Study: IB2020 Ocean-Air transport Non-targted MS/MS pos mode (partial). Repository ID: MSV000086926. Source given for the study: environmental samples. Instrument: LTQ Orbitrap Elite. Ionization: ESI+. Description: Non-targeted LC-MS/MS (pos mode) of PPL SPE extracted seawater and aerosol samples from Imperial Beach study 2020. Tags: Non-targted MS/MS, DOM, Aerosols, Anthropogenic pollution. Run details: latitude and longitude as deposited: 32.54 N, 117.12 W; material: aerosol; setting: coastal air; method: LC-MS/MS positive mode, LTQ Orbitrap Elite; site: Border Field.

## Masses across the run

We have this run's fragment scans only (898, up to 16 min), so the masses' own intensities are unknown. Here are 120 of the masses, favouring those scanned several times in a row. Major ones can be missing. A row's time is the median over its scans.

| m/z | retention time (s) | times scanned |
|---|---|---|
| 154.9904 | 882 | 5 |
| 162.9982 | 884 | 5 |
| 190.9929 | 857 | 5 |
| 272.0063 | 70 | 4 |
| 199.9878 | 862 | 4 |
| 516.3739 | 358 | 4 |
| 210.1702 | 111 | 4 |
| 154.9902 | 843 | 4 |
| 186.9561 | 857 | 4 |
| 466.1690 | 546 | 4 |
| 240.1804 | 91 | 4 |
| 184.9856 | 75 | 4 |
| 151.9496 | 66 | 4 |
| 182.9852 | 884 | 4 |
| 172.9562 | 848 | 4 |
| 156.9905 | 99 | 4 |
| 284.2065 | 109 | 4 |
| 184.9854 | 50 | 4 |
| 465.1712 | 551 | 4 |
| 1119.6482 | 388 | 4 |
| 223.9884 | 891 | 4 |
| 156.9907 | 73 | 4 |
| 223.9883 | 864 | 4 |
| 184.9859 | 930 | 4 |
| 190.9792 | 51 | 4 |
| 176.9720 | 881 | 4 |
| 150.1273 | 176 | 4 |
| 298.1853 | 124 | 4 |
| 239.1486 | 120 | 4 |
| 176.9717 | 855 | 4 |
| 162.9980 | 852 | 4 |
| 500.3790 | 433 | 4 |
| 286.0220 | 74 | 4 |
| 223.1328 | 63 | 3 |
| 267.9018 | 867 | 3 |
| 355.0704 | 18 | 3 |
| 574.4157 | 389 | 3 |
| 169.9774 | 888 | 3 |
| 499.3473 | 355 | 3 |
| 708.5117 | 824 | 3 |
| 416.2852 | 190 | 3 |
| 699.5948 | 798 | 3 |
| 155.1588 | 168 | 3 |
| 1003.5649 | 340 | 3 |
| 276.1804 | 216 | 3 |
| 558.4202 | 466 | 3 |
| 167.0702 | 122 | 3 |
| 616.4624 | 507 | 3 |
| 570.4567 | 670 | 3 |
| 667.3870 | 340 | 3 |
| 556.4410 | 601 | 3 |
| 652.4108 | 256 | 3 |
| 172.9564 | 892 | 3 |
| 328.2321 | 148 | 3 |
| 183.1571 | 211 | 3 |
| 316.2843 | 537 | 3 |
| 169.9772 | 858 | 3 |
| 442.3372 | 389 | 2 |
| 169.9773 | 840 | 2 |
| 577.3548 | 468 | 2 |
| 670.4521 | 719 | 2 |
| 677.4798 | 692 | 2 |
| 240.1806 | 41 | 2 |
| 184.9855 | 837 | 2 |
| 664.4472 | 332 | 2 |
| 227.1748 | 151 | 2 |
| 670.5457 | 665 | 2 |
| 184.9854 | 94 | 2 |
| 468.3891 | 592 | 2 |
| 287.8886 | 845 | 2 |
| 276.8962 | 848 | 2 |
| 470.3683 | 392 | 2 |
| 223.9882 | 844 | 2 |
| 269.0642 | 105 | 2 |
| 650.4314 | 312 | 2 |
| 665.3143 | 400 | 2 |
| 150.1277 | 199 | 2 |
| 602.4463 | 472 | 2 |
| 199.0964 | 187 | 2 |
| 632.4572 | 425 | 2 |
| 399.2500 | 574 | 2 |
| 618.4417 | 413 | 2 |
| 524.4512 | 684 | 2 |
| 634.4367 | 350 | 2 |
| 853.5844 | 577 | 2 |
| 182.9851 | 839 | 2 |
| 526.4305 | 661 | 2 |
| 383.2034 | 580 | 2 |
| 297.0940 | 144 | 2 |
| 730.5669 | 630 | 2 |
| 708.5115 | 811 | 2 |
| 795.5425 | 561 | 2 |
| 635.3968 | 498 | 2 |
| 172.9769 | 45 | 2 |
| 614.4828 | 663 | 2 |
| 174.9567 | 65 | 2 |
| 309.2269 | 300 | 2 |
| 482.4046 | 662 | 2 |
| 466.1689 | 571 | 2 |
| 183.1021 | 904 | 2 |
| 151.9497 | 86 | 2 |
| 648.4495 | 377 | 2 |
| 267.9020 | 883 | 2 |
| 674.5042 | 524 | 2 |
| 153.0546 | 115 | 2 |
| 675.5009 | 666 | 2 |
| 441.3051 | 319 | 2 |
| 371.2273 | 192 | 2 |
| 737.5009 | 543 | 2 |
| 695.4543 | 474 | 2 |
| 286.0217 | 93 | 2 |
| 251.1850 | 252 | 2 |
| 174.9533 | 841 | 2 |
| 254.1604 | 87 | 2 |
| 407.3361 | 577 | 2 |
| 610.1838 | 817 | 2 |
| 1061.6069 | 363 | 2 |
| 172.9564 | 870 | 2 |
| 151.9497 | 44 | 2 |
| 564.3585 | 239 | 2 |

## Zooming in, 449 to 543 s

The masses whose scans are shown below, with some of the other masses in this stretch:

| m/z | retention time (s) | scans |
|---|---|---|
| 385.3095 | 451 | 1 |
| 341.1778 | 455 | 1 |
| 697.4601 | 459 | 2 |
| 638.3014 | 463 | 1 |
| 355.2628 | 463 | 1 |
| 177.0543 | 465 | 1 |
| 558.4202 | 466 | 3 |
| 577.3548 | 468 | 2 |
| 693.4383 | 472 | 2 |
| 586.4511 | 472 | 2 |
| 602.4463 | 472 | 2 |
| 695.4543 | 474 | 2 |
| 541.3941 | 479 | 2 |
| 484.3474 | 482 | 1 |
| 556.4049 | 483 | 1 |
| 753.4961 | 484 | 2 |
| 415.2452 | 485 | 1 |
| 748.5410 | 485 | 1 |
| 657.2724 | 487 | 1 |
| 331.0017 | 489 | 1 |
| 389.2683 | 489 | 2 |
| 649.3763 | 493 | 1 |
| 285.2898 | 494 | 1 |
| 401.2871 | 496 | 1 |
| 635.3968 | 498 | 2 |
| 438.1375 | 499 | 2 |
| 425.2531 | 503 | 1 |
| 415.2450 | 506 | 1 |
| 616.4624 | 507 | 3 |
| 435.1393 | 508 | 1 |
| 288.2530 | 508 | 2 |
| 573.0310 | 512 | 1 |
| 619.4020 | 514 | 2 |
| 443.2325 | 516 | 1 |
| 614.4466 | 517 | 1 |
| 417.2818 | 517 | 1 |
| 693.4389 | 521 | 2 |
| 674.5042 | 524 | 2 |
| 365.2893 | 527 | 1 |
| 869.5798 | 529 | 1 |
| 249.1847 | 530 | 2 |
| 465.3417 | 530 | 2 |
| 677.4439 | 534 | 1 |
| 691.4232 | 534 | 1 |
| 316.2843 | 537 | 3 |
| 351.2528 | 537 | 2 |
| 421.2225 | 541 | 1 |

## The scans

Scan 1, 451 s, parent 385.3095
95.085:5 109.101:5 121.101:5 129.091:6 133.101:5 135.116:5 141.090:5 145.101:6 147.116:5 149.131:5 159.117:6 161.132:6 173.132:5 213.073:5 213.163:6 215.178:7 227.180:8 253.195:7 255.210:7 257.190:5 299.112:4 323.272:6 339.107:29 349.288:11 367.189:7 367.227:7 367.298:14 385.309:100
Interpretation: Ion formula probably C26H41O2+. (p = 0.85).
Assigned peaks: 385.309 precursor | 367.298 C26H39O+ (H2O lost) | 349.288 C26H37+ (2 H2O lost) | 323.272 C24H35+ (C2H6O2 lost) | 257.190 C18H25O+ (C8H16O lost) | 255.210 C19H27+ (C7H14O2 lost) | 253.195 C19H25+ (C7H16O2 lost) | 215.178 C16H23+ (C10H18O2 lost) | 213.163 C16H21+ (C10H20O2 lost) | 173.132 C13H17+ | 161.132 C12H17+ | 159.117 C12H15+ | 149.131 C11H17+ | 147.116 C11H15+ | 145.101 C11H13+ | 141.090 C8H13O2+ | 135.116 C10H15+ | 133.101 C10H13+ | 129.091 C7H13O2+ | 121.101 C9H13+ | 109.101 C8H13+ | 95.085 C7H11+

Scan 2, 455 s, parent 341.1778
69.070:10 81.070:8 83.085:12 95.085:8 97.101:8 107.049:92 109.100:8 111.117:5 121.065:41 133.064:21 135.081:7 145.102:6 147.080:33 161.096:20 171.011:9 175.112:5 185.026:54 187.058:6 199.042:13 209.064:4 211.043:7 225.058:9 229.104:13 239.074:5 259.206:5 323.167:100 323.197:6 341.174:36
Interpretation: Ion formula probably C18H29O4S+. (p = 0.76).
Assigned peaks: 341.174 precursor | 323.167 C18H27O3S+ (H2O lost) | 259.206 C18H27O+ (H2O3S lost) | 239.074 C12H15O3S+ (C6H14O lost) | 229.104 C15H17S+ | 225.058 C11H13O3S+ (C7H16O lost) | 211.043 C10H11O3S+ (C8H18O lost) | 209.064 C11H13O2S+ (C7H16O2 lost) | 199.042 C9H11O3S+ (C9H18O lost) | 187.058 C12H11S+ | 185.026 C8H9O3S+ (C10H20O lost) | 175.112 C12H15O+ (C6H14O3S lost) | 171.011 C7H7O3S+ (C11H22O lost) | 161.096 C11H13O+ (C7H16O3S lost) | 147.080 C10H11O+ (C8H18O3S lost) | 145.102 C11H13+ (C7H16O4S lost) | 135.081 C9H11O+ | 133.064 C9H9O+ | 121.065 C8H9O+ | 111.117 C8H15+ | 109.100 C8H13+ | 107.049 C7H7O+ | 97.101 C7H13+ | 95.085 C7H11+ | 83.085 C6H11+ | 81.070 C6H9+ | 69.070 C5H9+

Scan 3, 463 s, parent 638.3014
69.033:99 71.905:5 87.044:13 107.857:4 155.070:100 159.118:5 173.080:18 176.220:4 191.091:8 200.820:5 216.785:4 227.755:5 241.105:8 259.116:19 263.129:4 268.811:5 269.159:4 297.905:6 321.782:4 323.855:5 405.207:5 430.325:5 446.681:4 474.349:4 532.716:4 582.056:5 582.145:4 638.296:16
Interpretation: Likely CC(O)CC(=O)OC(C)CC(=O)OC(C)CC(=O)OC(C)CC(=O)OC(C)CC(=O)OC(C)CC(=O)OC(C)CC(=O)O (C28H44O15, [M+NH4]+). (p = 0.75). Likely class: Carboxylic acids and derivatives.
Assigned peaks: 638.296 precursor | 269.159 C11H25O7+ | 259.116 C12H19O6+ | 191.091 C8H15O5+ | 173.080 C8H13O4+ | 155.070 C8H11O3+ | 87.044 C4H7O2+ | 69.033 C4H5O+
Candidates for C28H44O15 [M+NH4]+, with the chance of each: CC(O)CC(=O)OC(C)CC(=O)OC(C)CC(=O)OC(C)CC(=O)OC(C)CC(=O)OC(C)CC(=O)OC(C)CC(=O)O (0.75) | something else (0.25)

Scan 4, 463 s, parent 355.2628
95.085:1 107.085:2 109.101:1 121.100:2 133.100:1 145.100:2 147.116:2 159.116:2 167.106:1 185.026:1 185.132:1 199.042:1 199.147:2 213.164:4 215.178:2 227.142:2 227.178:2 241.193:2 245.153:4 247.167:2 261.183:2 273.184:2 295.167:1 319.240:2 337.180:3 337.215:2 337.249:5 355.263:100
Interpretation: Ion formula probably C24H35O2+. This scan alone may not settle the call. (p = 0.84).
Assigned peaks: 355.263 precursor | 273.184 C18H25O2+ (C6H10 lost) | 245.153 C16H21O2+ (C8H14 lost) | 227.178 C17H23+ (C7H12O2 lost) | 227.142 C16H19O+ (C8H16O lost) | 215.178 C16H23+ (C8H12O2 lost) | 213.164 C16H21+ (C8H14O2 lost) | 199.147 C15H19+ (C9H16O2 lost) | 185.132 C14H17+ (C10H18O2 lost) | 167.106 C10H15O2+ (C14H20 lost) | 159.116 C12H15+ (C12H20O2 lost) | 147.116 C11H15+ | 145.100 C11H13+ | 133.100 C10H13+ | 109.101 C8H13+ | 107.085 C8H11+ | 95.085 C7H11+

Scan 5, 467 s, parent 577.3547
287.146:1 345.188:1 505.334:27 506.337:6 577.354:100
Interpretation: Likely formula C27H54O11 ([M+Na]+, ion C27H54NaO11+). (p = 0.87).
Assigned peaks: 577.354 precursor | 505.334 C24H50NaO9+ (C3H4O2 lost)
Candidates for C27H54O11 [M+Na]+, with the chance of each: CC(O)COC(C)COC(C)COC(C)COC(C)COC(C)COC(C)COC(C)COCCC(=O)O (0.29) | CCCCCCCCOCCOCCOCCOCCOCCOCCOCCOCCOCCC(=O)O (0.27) | something else (0.44)

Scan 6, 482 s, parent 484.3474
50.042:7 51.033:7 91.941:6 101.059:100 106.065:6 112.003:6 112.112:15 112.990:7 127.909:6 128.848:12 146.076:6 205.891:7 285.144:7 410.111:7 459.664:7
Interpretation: Likely formula C23H46O9 ([M+NH4]+, ion C23H50NO9+). This scan alone may not settle the call. (p = 0.90).
Assigned peaks: 101.059 C5H9O2+
Candidates for C23H46O9 [M+NH4]+, with the chance of each: CC(=O)OC(C)COC(C)COC(C)COC(C)COC(C)COC(C)COC(C)CO (in silico) (0.09) | CC(=O)OCC(C)OCC(C)OCC(C)OCC(C)OCC(C)OCC(C)OCC(C)O (in silico) (0.08) | something else (0.83)

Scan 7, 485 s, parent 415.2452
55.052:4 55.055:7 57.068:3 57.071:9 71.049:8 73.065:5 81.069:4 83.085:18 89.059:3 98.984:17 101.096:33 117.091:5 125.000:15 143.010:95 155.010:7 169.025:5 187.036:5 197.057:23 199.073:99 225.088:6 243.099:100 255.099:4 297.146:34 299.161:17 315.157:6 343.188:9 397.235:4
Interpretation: Likely formula C18H39O8P ([M+H]+, ion C18H40O8P+). (p = 0.97). Likely class: Organic phosphoric acids and derivatives.
Assigned peaks: 397.235 C18H38O7P+ (H2O lost) | 343.188 C14H32O7P+ (C4H8O lost) | 315.157 C12H28O7P+ (C6H12O lost) | 299.161 C12H28O6P+ (C6H12O2 lost) | 297.146 C12H26O6P+ (C6H14O2 lost) | 255.099 C9H20O6P+ (C9H20O2 lost) | 243.099 C8H20O6P+ (C10H20O2 lost) | 225.088 C8H18O5P+ (C10H22O3 lost) | 199.073 C6H16O5P+ | 197.057 C6H14O5P+ | 187.036 C4H12O6P+ | 169.025 C4H10O5P+ | 155.010 C3H8O5P+ | 143.010 C2H8O5P+ | 125.000 C2H6O4P+ | 117.091 C6H13O2+ | 101.096 C6H13O+ | 98.984 H4O4P+ | 83.085 C6H11+ | 81.069 C6H9+ | 73.065 C4H9O+ | 71.049 C4H7O+ | 57.071 C4H9+ | 55.055 C4H7+

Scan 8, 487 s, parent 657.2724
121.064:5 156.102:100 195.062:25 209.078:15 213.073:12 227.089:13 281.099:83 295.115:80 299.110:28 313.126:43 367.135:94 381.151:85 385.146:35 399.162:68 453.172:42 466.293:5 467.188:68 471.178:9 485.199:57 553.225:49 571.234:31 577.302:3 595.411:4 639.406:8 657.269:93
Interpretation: Likely formula C29H46O15 ([M+Na]+, ion C29H46NaO15+). (p = 0.98). Likely class: Carboxylic acids and derivatives.
Assigned peaks: 657.269 precursor | 571.234 C25H40NaO13+ (C4H6O2 lost) | 553.225 C25H38NaO12+ (C4H8O3 lost) | 485.199 C21H34NaO11+ (C8H12O4 lost) | 467.188 C21H32NaO10+ (C8H14O5 lost) | 453.172 C20H30NaO10+ | 399.162 C17H28NaO9+ | 385.146 C16H26NaO9+ | 381.151 C17H26NaO8+ | 367.135 C16H24NaO8+ | 313.126 C13H22NaO7+ | 299.110 C12H20NaO7+ | 295.115 C13H20NaO6+ | 281.099 C12H18NaO6+ | 227.089 C9H16NaO5+ | 213.073 C8H14NaO5+ | 209.078 C9H14NaO4+ | 195.062 C8H12NaO4+ | 121.064 C8H9O+
Candidates for C29H46O15 [M+Na]+, with the chance of each: COC(=O)CC(C)OC(=O)CC(C)OC(=O)CC(C)OC(=O)CC(C)OC(=O)CC(C)OC(=O)CC(C)OC(=O)CC(C)O (in silico) (0.14) | something else (0.86)

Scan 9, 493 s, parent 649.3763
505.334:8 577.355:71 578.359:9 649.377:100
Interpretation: Likely formula C30H58O13 ([M+Na]+, ion C30H58NaO13+). This ion alone may not settle the call. (p = 0.84).
Assigned peaks: 649.377 precursor | 577.355 C27H54NaO11+ (C3H4O2 lost) | 505.334 C24H50NaO9+ (C6H8O4 lost)

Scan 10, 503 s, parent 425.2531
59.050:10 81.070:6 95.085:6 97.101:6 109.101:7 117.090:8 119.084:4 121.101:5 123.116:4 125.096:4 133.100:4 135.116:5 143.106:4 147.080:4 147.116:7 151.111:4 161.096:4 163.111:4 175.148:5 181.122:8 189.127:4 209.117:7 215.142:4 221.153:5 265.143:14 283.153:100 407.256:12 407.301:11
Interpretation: Ion formula probably C23H37O7+. (p = 0.71).
Assigned peaks: 283.153 C15H23O5+ (C8H14O2 lost) | 265.143 C15H21O4+ (C8H16O3 lost) | 221.153 C14H21O2+ | 209.117 C12H17O3+ | 181.122 C11H17O2+ | 175.148 C13H19+ | 161.096 C11H13O+ | 151.111 C10H15O+ | 147.116 C11H15+ | 143.106 C8H15O2+ | 135.116 C10H15+ | 133.100 C10H13+ | 125.096 C8H13O+ | 121.101 C9H13+ | 117.090 C6H13O2+ | 109.101 C8H13+ | 97.101 C7H13+ | 95.085 C7H11+ | 81.070 C6H9+ | 59.050 C3H7O+

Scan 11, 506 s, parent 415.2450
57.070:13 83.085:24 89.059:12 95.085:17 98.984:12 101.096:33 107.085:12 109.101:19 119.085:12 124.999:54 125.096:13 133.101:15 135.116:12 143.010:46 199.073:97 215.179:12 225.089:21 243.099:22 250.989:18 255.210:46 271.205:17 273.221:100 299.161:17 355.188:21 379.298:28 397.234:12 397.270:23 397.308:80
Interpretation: Likely formula C18H39O8P ([M+H]+, ion C18H40O8P+). (p = 0.86). Likely class: Organic phosphoric acids and derivatives. This ion alone may not settle the call.
Assigned peaks: 397.234 C18H38O7P+ (H2O lost) | 299.161 C12H28O6P+ (C6H12O2 lost) | 243.099 C8H20O6P+ (C10H20O2 lost) | 225.089 C8H18O5P+ (C10H22O3 lost) | 215.179 C16H23+ | 199.073 C6H16O5P+ | 143.010 C2H8O5P+ | 135.116 C10H15+ | 133.101 C10H13+ | 125.096 C8H13O+ | 124.999 C2H6O4P+ | 119.085 C9H11+ | 109.101 C8H13+ | 107.085 C8H11+ | 101.096 C6H13O+ | 98.984 H4O4P+ | 95.085 C7H11+ | 89.059 C4H9O2+ | 83.085 C6H11+ | 57.070 C4H9+

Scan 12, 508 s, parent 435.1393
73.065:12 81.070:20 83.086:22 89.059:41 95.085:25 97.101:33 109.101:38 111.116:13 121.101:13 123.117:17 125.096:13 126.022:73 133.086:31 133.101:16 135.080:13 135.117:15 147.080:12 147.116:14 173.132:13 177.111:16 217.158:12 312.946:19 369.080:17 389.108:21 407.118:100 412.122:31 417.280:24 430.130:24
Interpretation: Small ions: 173.132 C13H17+, 147.080 C10H11O+, 135.117 C10H15+, 135.080 C9H11O+, 133.101 C10H13+, 133.086 C6H13O3+, 125.096 C8H13O+, 123.117 C9H15+, 121.101 C9H13+, 111.116 C8H15+, 109.101 C8H13+, 97.101 C7H13+, 95.085 C7H11+, 89.059 C4H9O2+, 83.086 C6H11+, 81.070 C6H9+, 73.065 C4H9O+. Commonly read as 133.086 (polyethylene glycol unit), 89.059 (polyethylene glycol unit), though other structures fit. No confident formula. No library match.

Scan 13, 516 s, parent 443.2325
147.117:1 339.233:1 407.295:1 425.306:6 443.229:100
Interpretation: Ion formula probably C28H31N2O3+.

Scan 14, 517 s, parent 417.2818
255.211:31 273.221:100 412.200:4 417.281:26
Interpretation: Likely formula C20H42O7 ([M+Na]+, ion C20H42NaO7+). (p = 0.89). Likely class: Organooxygen compounds. This ion alone may not settle the call.
Assigned peaks: 417.281 precursor | 273.221 C19H29O+

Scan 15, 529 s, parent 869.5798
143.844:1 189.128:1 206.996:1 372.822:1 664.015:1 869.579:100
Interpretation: Ion formula probably C42H86NaO16+. This ion alone may not settle the call.

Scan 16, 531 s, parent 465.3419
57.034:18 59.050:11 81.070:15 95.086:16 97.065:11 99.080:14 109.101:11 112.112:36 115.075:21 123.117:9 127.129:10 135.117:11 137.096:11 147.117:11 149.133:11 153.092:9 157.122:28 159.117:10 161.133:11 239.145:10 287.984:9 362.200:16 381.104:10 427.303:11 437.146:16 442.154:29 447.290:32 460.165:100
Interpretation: Ion formula probably C24H49O8+. This scan alone may not settle the call.

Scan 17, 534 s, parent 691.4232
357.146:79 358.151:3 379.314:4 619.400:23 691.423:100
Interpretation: Likely formula C33H64O13 ([M+Na]+, ion C33H64NaO13+). This ion alone may not settle the call. (p = 0.74).
Assigned peaks: 691.423 precursor | 619.400 C30H60NaO11+ (C3H4O2 lost)

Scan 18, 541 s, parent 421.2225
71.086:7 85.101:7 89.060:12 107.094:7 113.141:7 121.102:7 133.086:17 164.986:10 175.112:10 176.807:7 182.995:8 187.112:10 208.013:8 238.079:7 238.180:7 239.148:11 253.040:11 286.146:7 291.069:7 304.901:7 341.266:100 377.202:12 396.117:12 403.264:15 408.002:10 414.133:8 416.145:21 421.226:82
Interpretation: Losses from the precursor: SO3 to 341.266. Small ions: 89.060 C4H9O2+, 85.101 C6H13+. No confident formula. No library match.

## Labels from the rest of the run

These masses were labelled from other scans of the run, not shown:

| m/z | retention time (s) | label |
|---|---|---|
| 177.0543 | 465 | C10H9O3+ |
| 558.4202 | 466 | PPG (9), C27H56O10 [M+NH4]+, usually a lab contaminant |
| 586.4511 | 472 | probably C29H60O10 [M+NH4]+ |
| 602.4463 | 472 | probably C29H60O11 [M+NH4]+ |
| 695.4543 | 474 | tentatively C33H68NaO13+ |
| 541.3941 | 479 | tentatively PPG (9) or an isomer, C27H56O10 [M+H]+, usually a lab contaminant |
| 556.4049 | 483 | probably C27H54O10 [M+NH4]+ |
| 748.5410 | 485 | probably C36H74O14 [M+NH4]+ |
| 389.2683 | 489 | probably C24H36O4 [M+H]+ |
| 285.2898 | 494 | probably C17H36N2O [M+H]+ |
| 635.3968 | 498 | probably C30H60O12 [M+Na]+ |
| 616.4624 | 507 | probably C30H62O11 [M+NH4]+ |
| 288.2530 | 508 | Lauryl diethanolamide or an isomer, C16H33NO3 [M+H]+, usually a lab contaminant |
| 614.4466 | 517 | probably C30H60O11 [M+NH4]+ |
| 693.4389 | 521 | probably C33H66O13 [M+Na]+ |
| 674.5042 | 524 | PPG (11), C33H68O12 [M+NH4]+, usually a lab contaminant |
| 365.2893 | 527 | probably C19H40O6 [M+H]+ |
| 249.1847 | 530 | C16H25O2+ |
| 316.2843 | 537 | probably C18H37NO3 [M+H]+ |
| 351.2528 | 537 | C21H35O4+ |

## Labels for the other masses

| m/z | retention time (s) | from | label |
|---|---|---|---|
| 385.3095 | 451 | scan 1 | tentatively C26H41O2+ |
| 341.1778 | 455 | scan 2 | tentatively C18H29O4S+ |
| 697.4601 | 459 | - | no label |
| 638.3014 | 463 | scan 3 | likely CC(O)CC(=O)OC(C)CC(=O)OC(C)CC(=O)OC(C)CC(=O)OC(C)CC(=O)OC(C)CC(=O)OC(C)CC(=O)O, C28H44O15 [M+NH4]+, usually a lab contaminant |
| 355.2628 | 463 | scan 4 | tentatively C24H35O2+ |
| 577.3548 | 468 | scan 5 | probably C27H54O11 [M+Na]+ |
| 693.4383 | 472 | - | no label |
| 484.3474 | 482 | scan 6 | probably C23H46O9 [M+NH4]+ |
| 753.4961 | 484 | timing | probably [M+Na]+ of the molecule that gives 748.5410 (C36H74O14) |
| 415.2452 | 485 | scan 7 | probably C18H39O8P [M+H]+ |
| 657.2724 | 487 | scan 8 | probably C29H46O15 [M+Na]+ |
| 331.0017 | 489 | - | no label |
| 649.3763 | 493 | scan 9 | probably C30H58O13 [M+Na]+ |
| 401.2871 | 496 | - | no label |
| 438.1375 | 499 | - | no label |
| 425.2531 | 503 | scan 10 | tentatively C23H37O7+ |
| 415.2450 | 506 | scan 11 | probably C18H39O8P [M+H]+ |
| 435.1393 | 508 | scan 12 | no label |
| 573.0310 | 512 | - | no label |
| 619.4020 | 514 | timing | probably [M+Na]+ of the molecule that gives 614.4466 (C30H60O11) |
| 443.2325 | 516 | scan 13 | tentatively C28H31N2O3+ |
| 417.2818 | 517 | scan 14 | probably C20H42O7 [M+Na]+ |
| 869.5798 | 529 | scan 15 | tentatively C42H86NaO16+ |
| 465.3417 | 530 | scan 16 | tentatively C24H49O8+ |
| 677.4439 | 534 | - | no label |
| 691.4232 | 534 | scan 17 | probably C33H64O13 [M+Na]+ |
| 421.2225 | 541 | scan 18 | no label |

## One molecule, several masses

- At 485 s, 2 masses probably come from one molecule, C36H74O14: 748.5410 [M+NH4]+ and 753.4961 [M+Na]+.
- At 517 s, 2 masses probably come from one molecule, C30H60O11: 614.4466 [M+NH4]+ and 619.4020 [M+Na]+.